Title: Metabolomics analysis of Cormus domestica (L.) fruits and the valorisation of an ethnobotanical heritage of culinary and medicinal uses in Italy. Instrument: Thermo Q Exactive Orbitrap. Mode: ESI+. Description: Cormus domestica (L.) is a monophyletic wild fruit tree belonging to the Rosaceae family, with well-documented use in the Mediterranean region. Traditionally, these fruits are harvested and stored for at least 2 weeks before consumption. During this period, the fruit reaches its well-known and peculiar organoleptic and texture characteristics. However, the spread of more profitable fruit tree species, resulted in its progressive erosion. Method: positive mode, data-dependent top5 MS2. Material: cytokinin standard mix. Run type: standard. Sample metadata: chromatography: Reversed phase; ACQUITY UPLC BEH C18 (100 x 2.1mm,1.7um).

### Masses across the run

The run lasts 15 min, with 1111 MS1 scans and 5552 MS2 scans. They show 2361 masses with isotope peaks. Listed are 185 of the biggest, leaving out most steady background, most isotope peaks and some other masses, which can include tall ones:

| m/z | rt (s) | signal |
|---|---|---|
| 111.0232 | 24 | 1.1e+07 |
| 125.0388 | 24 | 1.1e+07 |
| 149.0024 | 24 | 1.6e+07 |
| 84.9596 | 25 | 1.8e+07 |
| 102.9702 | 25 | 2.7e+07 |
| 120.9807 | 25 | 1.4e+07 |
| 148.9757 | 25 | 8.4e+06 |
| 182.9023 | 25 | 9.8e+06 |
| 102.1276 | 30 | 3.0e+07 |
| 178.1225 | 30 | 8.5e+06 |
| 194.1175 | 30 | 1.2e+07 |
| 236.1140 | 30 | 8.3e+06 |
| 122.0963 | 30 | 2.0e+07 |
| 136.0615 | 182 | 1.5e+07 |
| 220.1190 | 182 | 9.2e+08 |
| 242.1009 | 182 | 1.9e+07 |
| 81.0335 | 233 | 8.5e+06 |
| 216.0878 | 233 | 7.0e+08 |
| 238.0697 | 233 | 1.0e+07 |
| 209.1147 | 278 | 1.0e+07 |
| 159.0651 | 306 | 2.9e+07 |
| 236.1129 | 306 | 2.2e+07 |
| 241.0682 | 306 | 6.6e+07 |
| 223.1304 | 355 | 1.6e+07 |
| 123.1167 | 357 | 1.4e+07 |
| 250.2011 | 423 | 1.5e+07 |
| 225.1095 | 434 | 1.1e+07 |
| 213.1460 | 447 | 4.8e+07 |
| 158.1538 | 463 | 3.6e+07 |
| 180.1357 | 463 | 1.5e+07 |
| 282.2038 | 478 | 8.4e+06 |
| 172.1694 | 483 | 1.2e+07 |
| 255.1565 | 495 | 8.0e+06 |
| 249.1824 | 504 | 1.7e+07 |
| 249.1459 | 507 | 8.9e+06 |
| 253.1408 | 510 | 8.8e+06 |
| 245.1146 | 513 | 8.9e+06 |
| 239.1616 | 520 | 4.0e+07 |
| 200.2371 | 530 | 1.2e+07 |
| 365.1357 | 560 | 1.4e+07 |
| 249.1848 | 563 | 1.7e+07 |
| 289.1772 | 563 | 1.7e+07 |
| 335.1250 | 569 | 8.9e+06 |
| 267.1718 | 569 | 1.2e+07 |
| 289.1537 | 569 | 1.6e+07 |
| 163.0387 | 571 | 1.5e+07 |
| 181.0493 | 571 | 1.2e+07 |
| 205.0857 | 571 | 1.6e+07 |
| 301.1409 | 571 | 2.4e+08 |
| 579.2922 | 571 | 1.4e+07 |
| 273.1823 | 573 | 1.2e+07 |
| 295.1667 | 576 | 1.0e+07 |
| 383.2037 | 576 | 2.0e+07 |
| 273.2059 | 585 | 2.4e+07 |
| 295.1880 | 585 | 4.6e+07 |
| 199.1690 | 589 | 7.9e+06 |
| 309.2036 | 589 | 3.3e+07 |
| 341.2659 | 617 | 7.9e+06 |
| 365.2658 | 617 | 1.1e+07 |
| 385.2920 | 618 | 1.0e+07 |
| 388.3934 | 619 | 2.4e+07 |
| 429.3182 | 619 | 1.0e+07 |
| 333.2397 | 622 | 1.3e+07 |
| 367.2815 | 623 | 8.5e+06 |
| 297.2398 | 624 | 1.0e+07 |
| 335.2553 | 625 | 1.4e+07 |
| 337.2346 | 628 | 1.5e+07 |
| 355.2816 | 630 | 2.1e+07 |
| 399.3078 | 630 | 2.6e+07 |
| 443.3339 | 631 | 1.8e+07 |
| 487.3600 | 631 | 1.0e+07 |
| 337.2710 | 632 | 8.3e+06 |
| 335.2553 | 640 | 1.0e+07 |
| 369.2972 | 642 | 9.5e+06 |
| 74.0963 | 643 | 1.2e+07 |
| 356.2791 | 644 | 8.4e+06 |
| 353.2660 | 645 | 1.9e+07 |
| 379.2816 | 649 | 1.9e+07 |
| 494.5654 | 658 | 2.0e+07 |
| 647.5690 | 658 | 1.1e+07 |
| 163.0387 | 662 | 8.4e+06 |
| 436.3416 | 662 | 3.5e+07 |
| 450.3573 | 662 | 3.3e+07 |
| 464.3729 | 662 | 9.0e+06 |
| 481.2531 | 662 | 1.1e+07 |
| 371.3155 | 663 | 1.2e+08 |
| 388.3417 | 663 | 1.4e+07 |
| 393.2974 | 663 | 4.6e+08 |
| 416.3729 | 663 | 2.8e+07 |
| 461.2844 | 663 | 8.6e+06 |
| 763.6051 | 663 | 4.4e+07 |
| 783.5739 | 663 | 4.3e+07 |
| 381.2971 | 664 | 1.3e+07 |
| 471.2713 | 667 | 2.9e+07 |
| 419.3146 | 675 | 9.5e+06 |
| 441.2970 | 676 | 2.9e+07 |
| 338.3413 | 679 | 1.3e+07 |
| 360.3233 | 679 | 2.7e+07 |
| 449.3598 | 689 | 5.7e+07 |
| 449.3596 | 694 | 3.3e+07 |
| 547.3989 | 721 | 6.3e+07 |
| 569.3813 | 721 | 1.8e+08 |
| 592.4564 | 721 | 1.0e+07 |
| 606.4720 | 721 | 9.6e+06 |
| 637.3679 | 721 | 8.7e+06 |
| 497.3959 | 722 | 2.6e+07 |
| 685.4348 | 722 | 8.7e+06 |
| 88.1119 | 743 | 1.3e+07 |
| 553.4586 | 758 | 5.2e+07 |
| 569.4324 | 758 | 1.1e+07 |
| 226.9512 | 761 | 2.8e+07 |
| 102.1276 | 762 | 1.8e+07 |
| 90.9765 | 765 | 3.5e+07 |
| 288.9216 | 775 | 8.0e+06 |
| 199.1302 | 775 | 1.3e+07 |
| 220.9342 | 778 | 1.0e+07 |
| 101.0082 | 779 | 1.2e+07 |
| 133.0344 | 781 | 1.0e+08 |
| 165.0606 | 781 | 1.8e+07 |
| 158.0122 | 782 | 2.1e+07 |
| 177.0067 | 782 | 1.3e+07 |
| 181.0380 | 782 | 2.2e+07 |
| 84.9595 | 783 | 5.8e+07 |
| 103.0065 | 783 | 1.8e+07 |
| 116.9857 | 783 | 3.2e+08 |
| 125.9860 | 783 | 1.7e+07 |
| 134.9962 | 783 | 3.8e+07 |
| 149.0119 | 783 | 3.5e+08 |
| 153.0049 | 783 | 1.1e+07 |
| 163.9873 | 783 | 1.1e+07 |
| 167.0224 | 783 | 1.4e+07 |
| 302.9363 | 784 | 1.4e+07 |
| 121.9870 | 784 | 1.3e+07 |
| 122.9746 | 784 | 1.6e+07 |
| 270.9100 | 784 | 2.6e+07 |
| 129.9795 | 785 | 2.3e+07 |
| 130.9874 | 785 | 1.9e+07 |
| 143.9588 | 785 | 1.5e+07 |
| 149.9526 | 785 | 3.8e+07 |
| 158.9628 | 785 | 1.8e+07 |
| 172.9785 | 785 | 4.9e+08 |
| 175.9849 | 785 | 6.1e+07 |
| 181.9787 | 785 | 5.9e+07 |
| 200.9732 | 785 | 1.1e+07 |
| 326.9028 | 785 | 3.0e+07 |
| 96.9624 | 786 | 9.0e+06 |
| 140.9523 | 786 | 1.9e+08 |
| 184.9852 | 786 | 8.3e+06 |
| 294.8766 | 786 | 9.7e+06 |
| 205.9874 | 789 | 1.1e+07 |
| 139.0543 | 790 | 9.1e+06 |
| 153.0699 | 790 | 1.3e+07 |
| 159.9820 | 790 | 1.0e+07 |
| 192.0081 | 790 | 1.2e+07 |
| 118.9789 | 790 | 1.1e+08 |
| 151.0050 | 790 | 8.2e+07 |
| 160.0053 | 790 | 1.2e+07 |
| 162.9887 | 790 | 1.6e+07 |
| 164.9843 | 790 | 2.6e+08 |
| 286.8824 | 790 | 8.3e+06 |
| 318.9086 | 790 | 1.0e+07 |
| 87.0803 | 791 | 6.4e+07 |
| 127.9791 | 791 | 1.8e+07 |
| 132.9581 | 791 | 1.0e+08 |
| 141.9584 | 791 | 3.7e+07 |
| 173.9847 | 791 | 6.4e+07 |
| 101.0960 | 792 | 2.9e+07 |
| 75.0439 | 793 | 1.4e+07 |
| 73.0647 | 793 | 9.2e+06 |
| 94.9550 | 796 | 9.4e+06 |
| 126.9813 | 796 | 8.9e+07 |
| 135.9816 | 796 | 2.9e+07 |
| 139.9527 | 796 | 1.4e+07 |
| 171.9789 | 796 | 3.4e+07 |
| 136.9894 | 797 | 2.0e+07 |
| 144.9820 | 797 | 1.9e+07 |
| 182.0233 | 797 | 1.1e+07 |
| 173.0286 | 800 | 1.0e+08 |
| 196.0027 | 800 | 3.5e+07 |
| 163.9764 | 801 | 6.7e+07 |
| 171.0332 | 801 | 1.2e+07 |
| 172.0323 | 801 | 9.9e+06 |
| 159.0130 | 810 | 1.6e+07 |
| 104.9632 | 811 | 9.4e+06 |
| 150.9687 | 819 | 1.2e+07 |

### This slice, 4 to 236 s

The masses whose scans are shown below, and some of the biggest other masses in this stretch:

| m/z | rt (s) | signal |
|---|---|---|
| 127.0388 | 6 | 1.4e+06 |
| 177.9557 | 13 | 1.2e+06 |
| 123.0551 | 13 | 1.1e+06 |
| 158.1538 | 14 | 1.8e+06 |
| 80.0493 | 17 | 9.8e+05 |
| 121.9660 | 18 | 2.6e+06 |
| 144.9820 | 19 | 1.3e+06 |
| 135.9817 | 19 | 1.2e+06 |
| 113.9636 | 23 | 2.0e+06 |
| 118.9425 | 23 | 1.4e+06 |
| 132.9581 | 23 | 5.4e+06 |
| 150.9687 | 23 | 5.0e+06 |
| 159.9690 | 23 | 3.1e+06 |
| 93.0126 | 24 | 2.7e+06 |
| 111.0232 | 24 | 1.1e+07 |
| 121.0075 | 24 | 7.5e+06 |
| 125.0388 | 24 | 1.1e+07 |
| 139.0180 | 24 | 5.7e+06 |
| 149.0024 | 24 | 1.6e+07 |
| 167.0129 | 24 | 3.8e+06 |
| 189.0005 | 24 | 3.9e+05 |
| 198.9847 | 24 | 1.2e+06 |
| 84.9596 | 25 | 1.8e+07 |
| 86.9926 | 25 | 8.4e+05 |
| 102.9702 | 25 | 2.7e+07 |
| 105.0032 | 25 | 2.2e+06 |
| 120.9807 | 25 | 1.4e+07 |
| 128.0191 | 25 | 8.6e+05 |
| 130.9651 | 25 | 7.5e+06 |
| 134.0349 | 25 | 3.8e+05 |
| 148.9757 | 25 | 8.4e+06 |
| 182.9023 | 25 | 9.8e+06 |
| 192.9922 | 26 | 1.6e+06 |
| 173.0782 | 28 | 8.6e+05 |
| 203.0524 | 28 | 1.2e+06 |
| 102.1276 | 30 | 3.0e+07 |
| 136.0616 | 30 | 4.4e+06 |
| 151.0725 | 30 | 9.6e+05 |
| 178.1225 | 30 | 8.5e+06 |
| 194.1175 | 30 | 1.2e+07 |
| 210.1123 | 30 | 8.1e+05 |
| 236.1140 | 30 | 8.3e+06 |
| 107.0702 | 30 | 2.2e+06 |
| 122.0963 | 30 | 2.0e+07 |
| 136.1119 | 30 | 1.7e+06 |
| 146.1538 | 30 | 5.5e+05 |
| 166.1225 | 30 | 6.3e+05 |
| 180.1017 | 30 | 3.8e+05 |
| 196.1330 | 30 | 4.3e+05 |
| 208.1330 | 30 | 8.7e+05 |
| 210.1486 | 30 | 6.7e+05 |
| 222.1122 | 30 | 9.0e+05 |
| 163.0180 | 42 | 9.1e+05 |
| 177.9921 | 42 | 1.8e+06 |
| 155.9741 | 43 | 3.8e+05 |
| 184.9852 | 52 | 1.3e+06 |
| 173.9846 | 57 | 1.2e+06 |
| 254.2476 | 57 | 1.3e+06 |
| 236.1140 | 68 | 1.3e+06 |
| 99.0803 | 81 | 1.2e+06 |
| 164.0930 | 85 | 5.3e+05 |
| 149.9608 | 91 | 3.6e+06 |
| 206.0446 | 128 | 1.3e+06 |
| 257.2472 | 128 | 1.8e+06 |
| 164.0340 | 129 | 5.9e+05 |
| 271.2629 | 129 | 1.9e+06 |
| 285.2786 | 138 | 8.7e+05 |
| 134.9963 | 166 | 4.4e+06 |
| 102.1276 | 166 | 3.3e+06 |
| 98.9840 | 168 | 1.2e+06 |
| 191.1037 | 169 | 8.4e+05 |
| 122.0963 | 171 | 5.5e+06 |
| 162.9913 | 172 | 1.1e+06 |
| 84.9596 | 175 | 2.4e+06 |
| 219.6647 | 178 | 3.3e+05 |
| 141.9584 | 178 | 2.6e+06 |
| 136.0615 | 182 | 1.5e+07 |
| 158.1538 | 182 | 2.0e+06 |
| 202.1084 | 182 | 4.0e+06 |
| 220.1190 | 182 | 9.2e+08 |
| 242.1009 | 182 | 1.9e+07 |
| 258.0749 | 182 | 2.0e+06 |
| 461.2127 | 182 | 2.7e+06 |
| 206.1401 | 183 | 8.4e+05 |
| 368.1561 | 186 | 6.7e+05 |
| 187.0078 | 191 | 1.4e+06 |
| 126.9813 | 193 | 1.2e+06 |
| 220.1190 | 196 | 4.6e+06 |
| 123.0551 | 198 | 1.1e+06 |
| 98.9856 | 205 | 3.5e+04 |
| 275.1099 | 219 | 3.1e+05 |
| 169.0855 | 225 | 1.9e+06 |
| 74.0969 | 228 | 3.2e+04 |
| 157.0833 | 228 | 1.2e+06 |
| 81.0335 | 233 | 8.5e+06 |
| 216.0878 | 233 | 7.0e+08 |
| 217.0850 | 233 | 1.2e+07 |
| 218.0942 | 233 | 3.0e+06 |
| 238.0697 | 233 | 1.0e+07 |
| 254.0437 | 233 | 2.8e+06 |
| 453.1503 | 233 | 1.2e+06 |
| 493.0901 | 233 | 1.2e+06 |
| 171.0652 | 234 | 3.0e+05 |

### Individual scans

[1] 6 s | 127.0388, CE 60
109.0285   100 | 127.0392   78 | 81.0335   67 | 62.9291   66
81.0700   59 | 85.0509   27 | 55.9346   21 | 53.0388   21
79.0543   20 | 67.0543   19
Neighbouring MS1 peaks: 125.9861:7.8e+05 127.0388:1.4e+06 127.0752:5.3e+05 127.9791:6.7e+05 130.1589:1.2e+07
The ion is C6H7O3+. The spectrum may be mixed.

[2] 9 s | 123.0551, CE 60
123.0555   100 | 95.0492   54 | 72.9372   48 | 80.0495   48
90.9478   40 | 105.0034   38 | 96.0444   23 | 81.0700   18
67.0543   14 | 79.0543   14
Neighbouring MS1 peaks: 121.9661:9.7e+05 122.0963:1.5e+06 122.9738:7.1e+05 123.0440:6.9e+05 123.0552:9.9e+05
The ion is C6H7N2O+. The spectrum may be mixed.

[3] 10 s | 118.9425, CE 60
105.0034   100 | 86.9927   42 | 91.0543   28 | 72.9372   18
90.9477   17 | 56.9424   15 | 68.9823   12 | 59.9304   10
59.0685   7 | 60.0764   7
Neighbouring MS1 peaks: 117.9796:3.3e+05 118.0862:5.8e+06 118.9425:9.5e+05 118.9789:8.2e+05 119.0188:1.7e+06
Unassigned. The spectrum may be mixed.

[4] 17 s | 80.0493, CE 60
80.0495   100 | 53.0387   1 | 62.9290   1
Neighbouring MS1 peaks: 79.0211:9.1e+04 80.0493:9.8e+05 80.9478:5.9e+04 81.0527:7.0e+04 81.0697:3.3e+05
The ion is C5H6N+. Possibly formed in the source.
Peak formulas, by exact mass:
  53.0387 = C4H5+ (loss of HCN)
  80.0495 = C5H6N+ precursor

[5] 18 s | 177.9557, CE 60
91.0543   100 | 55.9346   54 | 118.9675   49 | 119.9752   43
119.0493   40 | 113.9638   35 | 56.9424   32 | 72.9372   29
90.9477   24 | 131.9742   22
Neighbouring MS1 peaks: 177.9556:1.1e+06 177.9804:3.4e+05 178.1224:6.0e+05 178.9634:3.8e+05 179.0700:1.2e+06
Likely inorganic or metal-containing ion. The spectrum may be mixed.

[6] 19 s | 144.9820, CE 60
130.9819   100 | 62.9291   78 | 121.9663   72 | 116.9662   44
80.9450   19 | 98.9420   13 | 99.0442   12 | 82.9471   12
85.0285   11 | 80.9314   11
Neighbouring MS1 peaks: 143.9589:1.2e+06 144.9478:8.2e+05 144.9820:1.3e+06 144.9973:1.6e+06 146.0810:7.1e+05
Likely inorganic or metal-containing ion. The spectrum may be mixed.

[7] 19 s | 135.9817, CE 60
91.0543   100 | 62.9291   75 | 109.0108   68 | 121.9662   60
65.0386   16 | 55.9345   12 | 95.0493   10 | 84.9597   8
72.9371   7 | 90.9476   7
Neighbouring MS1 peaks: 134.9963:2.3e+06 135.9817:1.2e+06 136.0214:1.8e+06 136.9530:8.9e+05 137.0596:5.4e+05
Likely inorganic or metal-containing ion. The spectrum may be mixed.

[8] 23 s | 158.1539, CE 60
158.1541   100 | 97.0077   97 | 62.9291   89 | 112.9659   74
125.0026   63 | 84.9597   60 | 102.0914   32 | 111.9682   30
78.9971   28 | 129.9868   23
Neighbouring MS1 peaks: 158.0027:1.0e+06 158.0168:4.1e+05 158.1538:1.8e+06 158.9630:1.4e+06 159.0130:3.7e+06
Tentative composition C9H20NO+. This spectrum alone may not be enough to confirm it. Much of the strong signal is not assigned to this ion. The spectrum may be mixed.

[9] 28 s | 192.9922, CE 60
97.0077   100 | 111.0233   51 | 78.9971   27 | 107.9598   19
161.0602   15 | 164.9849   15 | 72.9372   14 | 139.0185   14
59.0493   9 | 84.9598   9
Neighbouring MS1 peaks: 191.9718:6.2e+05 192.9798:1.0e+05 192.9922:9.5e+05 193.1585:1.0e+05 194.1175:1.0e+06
Unassigned.

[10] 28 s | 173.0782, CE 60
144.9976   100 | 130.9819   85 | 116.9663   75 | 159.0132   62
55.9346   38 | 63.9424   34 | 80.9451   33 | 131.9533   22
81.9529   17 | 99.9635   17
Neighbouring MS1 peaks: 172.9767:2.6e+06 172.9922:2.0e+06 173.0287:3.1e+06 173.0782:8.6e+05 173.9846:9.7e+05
Tentative composition C6H14NaO4+. This spectrum alone may not be enough to confirm it. Much of the strong signal is not assigned to this ion. The spectrum may be mixed.

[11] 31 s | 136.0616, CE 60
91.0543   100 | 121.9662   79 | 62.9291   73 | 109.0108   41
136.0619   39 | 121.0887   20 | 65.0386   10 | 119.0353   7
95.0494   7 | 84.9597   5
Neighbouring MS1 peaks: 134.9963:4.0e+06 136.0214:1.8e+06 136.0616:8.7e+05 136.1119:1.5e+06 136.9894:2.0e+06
The ion is C5H6N5+. The spectrum may be mixed.

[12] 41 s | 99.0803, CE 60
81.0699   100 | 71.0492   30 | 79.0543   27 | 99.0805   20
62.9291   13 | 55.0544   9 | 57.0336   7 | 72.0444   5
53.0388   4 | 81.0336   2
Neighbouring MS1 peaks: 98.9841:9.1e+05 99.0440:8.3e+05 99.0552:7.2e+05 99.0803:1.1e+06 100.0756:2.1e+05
C6H11O+; most likely C6H10O as [M+H]+. No structure assigned. The spectrum may be mixed.
Peak formulas, by exact mass:
  55.0544 = C4H7+ (loss of C2H4O)
  57.0336 = C3H5O+ (loss of C3H6)
  71.0492 = C4H7O+ (loss of C2H4)
  81.0699 = C6H9+ (loss of H2O)
  99.0805 = C6H11O+ precursor
Ranked candidates for C6H10O [M+H]+:
  Cyclohexanone, O=C1CCCCC1 (20%)
  3-methylcyclopentanone, CC1CCC(=O)C1 (8%)
  4-hexen-3-one, CC=CC(=O)CC (7%)
  other (65%)

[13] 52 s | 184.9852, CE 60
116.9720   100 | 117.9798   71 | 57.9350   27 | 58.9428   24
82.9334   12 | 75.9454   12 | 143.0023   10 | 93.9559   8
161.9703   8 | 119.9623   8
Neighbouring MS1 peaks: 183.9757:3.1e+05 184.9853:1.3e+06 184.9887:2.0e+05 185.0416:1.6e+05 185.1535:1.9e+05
Likely inorganic or metal-containing ion.

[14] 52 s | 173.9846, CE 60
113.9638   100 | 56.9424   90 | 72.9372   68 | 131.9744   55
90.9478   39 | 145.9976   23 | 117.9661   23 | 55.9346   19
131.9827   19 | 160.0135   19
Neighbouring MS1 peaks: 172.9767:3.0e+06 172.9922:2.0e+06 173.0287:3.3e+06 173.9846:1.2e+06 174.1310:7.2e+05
Likely inorganic or metal-containing ion. The spectrum may be mixed.

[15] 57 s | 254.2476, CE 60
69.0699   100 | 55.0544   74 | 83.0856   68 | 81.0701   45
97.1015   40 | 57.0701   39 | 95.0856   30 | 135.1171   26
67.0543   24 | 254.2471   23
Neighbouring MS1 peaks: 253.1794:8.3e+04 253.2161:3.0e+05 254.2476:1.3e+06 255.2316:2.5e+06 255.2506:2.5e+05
A weak lead: FA 16:1 amide, C16H31NO, [M+H]+.
Peak formulas, by exact mass:
  55.0544 = C4H7+ (loss of C12H25NO)
  57.0701 = C4H9+ (loss of C12H23NO)
  67.0543 = C5H7+ (loss of C11H25NO)
  69.0699 = C5H9+ (loss of C11H23NO)
  81.0701 = C6H9+ (loss of C10H23NO)
  83.0856 = C6H11+ (loss of C10H21NO)
  95.0856 = C7H11+ (loss of C9H21NO)
  97.1015 = C7H13+ (loss of C9H19NO)
  135.1171 = C10H15+
  254.2471 = C16H32NO+ precursor

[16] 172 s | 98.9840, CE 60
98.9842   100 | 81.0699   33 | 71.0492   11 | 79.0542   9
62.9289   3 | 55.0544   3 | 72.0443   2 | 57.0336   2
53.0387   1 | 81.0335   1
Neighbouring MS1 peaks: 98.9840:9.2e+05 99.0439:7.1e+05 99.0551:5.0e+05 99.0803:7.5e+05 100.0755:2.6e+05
Unassigned. The spectrum may be mixed.

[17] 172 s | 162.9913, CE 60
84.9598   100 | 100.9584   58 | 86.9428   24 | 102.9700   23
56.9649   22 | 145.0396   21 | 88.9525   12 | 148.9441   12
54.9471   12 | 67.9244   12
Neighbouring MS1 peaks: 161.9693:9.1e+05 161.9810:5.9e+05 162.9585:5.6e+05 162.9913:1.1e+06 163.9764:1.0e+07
Likely inorganic or metal-containing ion. The spectrum may be mixed.

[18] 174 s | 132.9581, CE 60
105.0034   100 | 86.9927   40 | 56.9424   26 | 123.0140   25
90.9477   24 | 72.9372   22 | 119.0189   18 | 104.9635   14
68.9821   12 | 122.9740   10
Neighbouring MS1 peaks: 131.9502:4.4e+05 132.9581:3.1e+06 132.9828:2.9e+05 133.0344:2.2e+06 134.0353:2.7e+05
Reads as iron adduct ion (FeC2H5O3+). A better scan would help confirm this. The spectrum may be mixed.

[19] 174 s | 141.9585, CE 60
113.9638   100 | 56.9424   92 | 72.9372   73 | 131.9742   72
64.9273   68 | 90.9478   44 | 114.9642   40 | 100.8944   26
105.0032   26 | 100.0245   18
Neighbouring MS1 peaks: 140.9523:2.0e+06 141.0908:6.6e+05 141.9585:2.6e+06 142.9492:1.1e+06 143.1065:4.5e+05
Likely inorganic or metal-containing ion.

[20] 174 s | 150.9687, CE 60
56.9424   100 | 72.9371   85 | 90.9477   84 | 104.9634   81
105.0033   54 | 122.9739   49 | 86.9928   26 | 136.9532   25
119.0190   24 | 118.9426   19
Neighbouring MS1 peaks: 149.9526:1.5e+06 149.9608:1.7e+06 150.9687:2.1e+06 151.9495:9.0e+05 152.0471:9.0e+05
Mass differences fit CO to 122.9739, CH2O2 to 104.9634, C2H4O2 to 90.9477. The spectrum may be mixed.

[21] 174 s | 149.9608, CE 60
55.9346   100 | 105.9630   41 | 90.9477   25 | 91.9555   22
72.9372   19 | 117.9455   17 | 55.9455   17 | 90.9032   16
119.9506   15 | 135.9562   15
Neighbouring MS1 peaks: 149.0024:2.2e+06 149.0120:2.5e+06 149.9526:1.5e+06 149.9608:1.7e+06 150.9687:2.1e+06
Likely inorganic or metal-containing ion. The spectrum may be mixed.

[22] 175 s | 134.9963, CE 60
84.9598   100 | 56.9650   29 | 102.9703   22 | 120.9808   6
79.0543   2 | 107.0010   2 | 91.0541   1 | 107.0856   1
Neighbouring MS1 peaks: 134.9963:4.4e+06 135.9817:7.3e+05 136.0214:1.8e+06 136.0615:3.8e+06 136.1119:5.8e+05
Reads as calcium adduct ion (CaC2H7O4+).

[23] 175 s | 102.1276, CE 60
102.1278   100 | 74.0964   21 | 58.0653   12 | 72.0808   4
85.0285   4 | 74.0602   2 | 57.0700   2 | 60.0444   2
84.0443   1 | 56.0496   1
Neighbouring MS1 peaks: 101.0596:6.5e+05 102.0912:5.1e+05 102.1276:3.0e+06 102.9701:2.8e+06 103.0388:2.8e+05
C6H16N+; most likely C6H15N as [M+H]+. No structure assigned. Likely class: Organonitrogen compounds.
Peak formulas, by exact mass:
  57.0700 = C4H9+ (loss of C2H7N)
  58.0653 = C3H8N+ (loss of C3H8)
  72.0808 = C4H10N+ (loss of C2H6)
  74.0964 = C4H12N+ (loss of C2H4)
  102.1278 = C6H16N+ precursor
Ranked candidates for C6H15N [M+H]+:
  Triethylamine, CCN(CC)CC (56%)
  other (44%)

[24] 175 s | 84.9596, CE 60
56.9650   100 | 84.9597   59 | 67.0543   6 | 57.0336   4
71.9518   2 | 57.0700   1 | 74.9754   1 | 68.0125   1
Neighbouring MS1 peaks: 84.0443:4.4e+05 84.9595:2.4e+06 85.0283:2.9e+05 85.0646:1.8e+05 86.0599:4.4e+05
Likely inorganic or metal-containing ion.

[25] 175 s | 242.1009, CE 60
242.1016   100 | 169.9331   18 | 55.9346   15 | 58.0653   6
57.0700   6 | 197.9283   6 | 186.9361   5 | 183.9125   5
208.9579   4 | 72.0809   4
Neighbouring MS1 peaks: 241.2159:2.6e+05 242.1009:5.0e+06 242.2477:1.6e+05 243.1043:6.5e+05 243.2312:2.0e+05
The ion is C10H13N5NaO+. Another ion of the same compound would help confirm this.

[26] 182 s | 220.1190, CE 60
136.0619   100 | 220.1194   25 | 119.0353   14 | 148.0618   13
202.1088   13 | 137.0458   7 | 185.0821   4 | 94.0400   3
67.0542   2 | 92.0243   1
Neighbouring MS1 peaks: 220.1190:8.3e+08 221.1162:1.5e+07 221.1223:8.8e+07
Elutes with scan 25, and the two masses fit one molecule, C10H13N5O, as [M+Na]+ there and [M+H]+ here. Level 2: Zeatin | C10H13N5O | [M+H]+ | CC(=CCNc1ncnc2[nH]cnc12)CO A positional isomer or stereoisomer could give the same spectrum. (Organoheterocyclic compounds / Imidazopyrimidines).
Peak formulas, by exact mass:
  119.0353 = C5H3N4+ from *c1ncnc2[nH]cnc12
  136.0619 = C5H6N5+ protonated adenine
  148.0618 = C6H6N5+ from *CNc1ncnc2[nH]cnc12
  185.0821 = C10H9N4+ (loss of H2O + NH3)
  202.1088 = C10H12N5+ (loss of H2O)
  220.1194 = C10H14N5O+ precursor

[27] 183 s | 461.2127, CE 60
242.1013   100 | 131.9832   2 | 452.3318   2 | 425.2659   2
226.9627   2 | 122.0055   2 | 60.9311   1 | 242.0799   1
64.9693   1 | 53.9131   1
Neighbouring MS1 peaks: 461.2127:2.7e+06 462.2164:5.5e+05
Comes out with scan 26, and together they fit one molecule, C10H13N5O, as [M+H]+ there and [2M+Na]+ here. Likely Zeatin, CC(=CCNc1nc[nH]c2ncnc1-2)CO (C10H13N5O, [2M+Na]+). Likely class: Imidazopyrimidines. Another ion of the same compound would help confirm this.
Peak formulas, by exact mass:
  242.1013 = C10H13N5NaO+

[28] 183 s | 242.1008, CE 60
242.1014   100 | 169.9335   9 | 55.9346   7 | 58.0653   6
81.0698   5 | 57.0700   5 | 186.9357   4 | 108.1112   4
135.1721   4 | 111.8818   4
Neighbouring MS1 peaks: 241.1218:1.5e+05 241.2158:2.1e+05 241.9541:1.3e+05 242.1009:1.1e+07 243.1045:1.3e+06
Comes out with scan 26, and together they fit one molecule, C10H13N5O, as [M+H]+ there and [M+Na]+ here. So this ion is probably C10H13N5NaO+.

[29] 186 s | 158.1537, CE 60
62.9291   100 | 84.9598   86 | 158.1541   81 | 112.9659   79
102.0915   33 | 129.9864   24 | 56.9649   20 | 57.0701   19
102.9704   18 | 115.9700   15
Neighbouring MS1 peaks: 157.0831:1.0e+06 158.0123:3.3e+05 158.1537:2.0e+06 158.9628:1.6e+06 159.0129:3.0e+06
Tentative composition C9H20NO+. This spectrum alone may not be enough to confirm it. Much of the strong signal is not assigned to this ion.

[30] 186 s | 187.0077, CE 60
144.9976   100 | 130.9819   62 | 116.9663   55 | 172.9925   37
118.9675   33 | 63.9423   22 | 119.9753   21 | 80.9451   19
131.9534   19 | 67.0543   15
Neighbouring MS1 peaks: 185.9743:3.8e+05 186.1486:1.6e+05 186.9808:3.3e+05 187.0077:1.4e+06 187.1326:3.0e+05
Likely inorganic or metal-containing ion.

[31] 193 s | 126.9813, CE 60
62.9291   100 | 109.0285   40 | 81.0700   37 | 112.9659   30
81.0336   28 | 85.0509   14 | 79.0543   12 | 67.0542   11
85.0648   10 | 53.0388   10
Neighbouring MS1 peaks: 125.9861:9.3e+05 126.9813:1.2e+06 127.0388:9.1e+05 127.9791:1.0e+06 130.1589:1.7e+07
Reads as copper adduct ion (CuC2H8O2+). The spectrum may be mixed.

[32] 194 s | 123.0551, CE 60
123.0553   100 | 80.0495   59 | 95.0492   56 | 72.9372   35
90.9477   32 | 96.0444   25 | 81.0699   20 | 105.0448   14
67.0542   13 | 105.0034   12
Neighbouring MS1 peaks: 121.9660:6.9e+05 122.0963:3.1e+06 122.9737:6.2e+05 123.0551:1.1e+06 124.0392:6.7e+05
Likely Nicotinamide, NC(=O)c1cccnc1 or a close isomer (C6H6N2O, [M+H]+). The spectrum may be mixed.

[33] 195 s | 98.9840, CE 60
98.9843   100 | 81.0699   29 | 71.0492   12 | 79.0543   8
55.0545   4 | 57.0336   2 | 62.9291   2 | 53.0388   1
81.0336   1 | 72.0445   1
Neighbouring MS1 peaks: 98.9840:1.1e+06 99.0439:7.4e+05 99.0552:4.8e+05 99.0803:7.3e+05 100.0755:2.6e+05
Unassigned. The spectrum may be mixed.

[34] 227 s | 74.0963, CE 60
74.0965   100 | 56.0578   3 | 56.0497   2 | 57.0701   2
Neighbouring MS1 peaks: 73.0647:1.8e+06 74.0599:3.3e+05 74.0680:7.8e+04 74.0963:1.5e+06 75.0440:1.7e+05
The ion is C4H12N+.

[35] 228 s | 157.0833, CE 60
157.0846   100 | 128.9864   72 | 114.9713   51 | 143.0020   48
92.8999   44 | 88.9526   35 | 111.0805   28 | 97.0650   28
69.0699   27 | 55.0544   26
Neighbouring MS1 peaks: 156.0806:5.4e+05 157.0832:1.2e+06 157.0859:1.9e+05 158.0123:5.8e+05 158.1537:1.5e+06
Unassigned.

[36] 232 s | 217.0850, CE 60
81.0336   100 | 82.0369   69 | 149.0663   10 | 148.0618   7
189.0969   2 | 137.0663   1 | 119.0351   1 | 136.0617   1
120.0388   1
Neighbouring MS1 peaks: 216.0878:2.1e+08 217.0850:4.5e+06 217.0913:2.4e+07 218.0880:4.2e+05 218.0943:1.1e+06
No annotation. The spectrum may be mixed.

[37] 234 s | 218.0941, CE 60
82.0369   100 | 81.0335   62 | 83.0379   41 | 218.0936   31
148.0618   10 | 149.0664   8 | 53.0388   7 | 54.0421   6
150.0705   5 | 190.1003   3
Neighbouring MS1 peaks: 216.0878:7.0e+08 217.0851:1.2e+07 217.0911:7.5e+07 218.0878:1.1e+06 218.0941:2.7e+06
No annotation.

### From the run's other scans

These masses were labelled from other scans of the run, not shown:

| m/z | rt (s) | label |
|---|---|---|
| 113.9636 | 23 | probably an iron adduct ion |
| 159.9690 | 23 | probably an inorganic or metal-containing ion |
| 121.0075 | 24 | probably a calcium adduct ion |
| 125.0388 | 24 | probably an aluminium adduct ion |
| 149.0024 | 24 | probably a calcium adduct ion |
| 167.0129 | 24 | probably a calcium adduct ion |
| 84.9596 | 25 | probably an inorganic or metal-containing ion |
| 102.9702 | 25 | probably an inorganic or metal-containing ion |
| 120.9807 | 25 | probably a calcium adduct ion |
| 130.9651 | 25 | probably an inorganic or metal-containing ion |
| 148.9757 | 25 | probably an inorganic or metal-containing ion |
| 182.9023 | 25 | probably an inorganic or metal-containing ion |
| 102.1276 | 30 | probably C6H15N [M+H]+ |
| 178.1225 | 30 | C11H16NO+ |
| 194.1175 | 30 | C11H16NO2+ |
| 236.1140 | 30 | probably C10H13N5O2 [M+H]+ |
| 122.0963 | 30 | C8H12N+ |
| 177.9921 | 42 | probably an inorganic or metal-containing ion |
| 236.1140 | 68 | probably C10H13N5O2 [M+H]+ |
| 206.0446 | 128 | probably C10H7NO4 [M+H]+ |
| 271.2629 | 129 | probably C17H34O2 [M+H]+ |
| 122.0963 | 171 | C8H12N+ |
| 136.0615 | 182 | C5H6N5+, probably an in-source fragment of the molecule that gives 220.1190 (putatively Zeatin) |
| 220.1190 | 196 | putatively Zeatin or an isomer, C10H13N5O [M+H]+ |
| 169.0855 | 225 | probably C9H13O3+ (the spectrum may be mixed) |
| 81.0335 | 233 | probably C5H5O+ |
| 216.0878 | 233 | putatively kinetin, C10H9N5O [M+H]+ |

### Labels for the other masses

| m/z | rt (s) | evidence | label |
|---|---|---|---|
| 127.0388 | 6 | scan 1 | probably C6H7O3+ (the spectrum may be mixed) |
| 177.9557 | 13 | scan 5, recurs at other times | probably an inorganic or metal-containing ion (perhaps background, or a peak's tail) |
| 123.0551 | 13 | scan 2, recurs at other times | probably C6H7N2O+ (the spectrum may be mixed) (perhaps background, or a peak's tail) |
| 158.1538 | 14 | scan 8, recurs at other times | tentatively C9H20NO+ (the spectrum may be mixed) (perhaps background, or a peak's tail) |
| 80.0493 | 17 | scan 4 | C5H6N+ |
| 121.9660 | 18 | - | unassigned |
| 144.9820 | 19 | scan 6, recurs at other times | probably an inorganic or metal-containing ion (perhaps background, or a peak's tail) |
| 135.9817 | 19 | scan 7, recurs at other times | probably an inorganic or metal-containing ion (perhaps background, or a peak's tail) |
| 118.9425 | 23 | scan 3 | unassigned |
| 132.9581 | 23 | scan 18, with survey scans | probably an isotope peak of 130.9651 |
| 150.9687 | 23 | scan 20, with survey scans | probably an isotope peak of 148.9757 |
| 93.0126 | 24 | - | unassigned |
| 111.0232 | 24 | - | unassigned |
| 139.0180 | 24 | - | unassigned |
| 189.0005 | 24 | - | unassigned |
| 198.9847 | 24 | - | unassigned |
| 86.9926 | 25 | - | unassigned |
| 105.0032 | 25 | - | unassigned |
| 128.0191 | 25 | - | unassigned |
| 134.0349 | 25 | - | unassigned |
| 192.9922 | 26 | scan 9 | unassigned |
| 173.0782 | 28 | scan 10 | tentatively C6H14NaO4+ (the spectrum may be mixed) |
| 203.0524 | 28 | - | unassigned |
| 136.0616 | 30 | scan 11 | probably C5H6N5+ (the spectrum may be mixed) |
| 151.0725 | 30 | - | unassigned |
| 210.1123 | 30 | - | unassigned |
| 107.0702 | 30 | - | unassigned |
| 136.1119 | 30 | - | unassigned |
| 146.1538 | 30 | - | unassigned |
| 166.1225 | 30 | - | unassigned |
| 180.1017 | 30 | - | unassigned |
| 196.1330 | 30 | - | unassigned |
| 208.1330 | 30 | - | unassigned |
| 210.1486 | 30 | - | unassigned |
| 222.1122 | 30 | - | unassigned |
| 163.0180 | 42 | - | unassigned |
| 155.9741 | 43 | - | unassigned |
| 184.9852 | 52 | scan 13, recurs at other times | probably an inorganic or metal-containing ion (perhaps background, or a peak's tail) |
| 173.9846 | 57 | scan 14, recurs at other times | probably an inorganic or metal-containing ion (perhaps background, or a peak's tail) |
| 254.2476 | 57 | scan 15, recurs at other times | tentatively FA 16:1 amide, C16H31NO [M+H]+, usually a lab contaminant (perhaps background, or a peak's tail) |
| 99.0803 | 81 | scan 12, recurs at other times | probably C6H10O [M+H]+ (the spectrum may be mixed) (perhaps background, or a peak's tail) |
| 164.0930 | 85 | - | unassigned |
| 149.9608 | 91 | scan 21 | probably an inorganic or metal-containing ion |
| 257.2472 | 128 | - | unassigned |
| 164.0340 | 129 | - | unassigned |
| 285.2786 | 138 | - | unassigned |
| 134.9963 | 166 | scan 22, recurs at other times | probably a calcium adduct ion (perhaps background, or a peak's tail) |
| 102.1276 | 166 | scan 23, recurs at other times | probably C6H15N [M+H]+ (perhaps background, or a peak's tail) |
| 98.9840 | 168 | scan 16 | unassigned |
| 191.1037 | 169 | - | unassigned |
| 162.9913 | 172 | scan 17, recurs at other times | probably an inorganic or metal-containing ion (perhaps background, or a peak's tail) |
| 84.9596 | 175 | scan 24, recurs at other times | probably an inorganic or metal-containing ion (perhaps background, or a peak's tail) |
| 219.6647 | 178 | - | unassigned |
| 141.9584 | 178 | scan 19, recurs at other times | probably an inorganic or metal-containing ion (perhaps background, or a peak's tail) |
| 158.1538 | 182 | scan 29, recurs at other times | tentatively C9H20NO+ (the spectrum may be mixed) (perhaps background, or a peak's tail) |
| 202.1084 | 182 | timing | probably [M+H-H2O]+ of the molecule that gives 220.1190 (putatively Zeatin) |
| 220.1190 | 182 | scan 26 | putatively Zeatin, C10H13N5O [M+H]+ |
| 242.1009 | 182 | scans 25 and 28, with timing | probably [M+Na]+ of the molecule that gives 220.1190 (putatively Zeatin) |
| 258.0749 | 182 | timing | probably [M+K]+ of the molecule that gives 220.1190 (putatively Zeatin) |
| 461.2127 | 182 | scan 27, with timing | probably [2M+Na]+ of the molecule that gives 220.1190 (putatively Zeatin) |
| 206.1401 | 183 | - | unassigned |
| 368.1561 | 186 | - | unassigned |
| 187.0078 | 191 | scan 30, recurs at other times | probably an inorganic or metal-containing ion (perhaps background, or a peak's tail) |
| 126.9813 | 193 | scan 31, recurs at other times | probably a copper adduct ion (perhaps background, or a peak's tail) |
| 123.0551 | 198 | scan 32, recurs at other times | likely Nicotinamide or an isomer, C6H6N2O [M+H]+ (the spectrum may be mixed) (perhaps background, or a peak's tail) |
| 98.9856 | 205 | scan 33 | unassigned |
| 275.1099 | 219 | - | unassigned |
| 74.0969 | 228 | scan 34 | probably C4H12N+ |
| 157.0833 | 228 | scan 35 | unassigned |
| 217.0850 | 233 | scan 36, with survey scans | probably an isotope peak of 216.0878 |
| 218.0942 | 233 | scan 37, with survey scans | probably an isotope peak of 216.0878 |
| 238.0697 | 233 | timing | probably [M+Na]+ of the molecule that gives 216.0878 (putatively kinetin) |
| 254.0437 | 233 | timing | probably [M+K]+ of the molecule that gives 216.0878 (putatively kinetin) |
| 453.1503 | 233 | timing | probably [2M+Na]+ of the molecule that gives 216.0878 (putatively kinetin) |
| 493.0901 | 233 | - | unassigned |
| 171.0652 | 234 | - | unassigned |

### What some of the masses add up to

- At 182 s, 6 masses probably come from one molecule, putatively Zeatin (C10H13N5O): 220.1190 [M+H]+, 242.1009 [M+Na]+, 258.0749 [M+K]+, 202.1084 [M+H-H2O]+, 461.2127 [2M+Na]+ and 136.0615 fragment.
- At 233 s, 4 masses probably come from one molecule, putatively kinetin (C10H9N5O): 216.0878 [M+H]+, 238.0697 [M+Na]+, 254.0437 [M+K]+ and 453.1503 [2M+Na]+.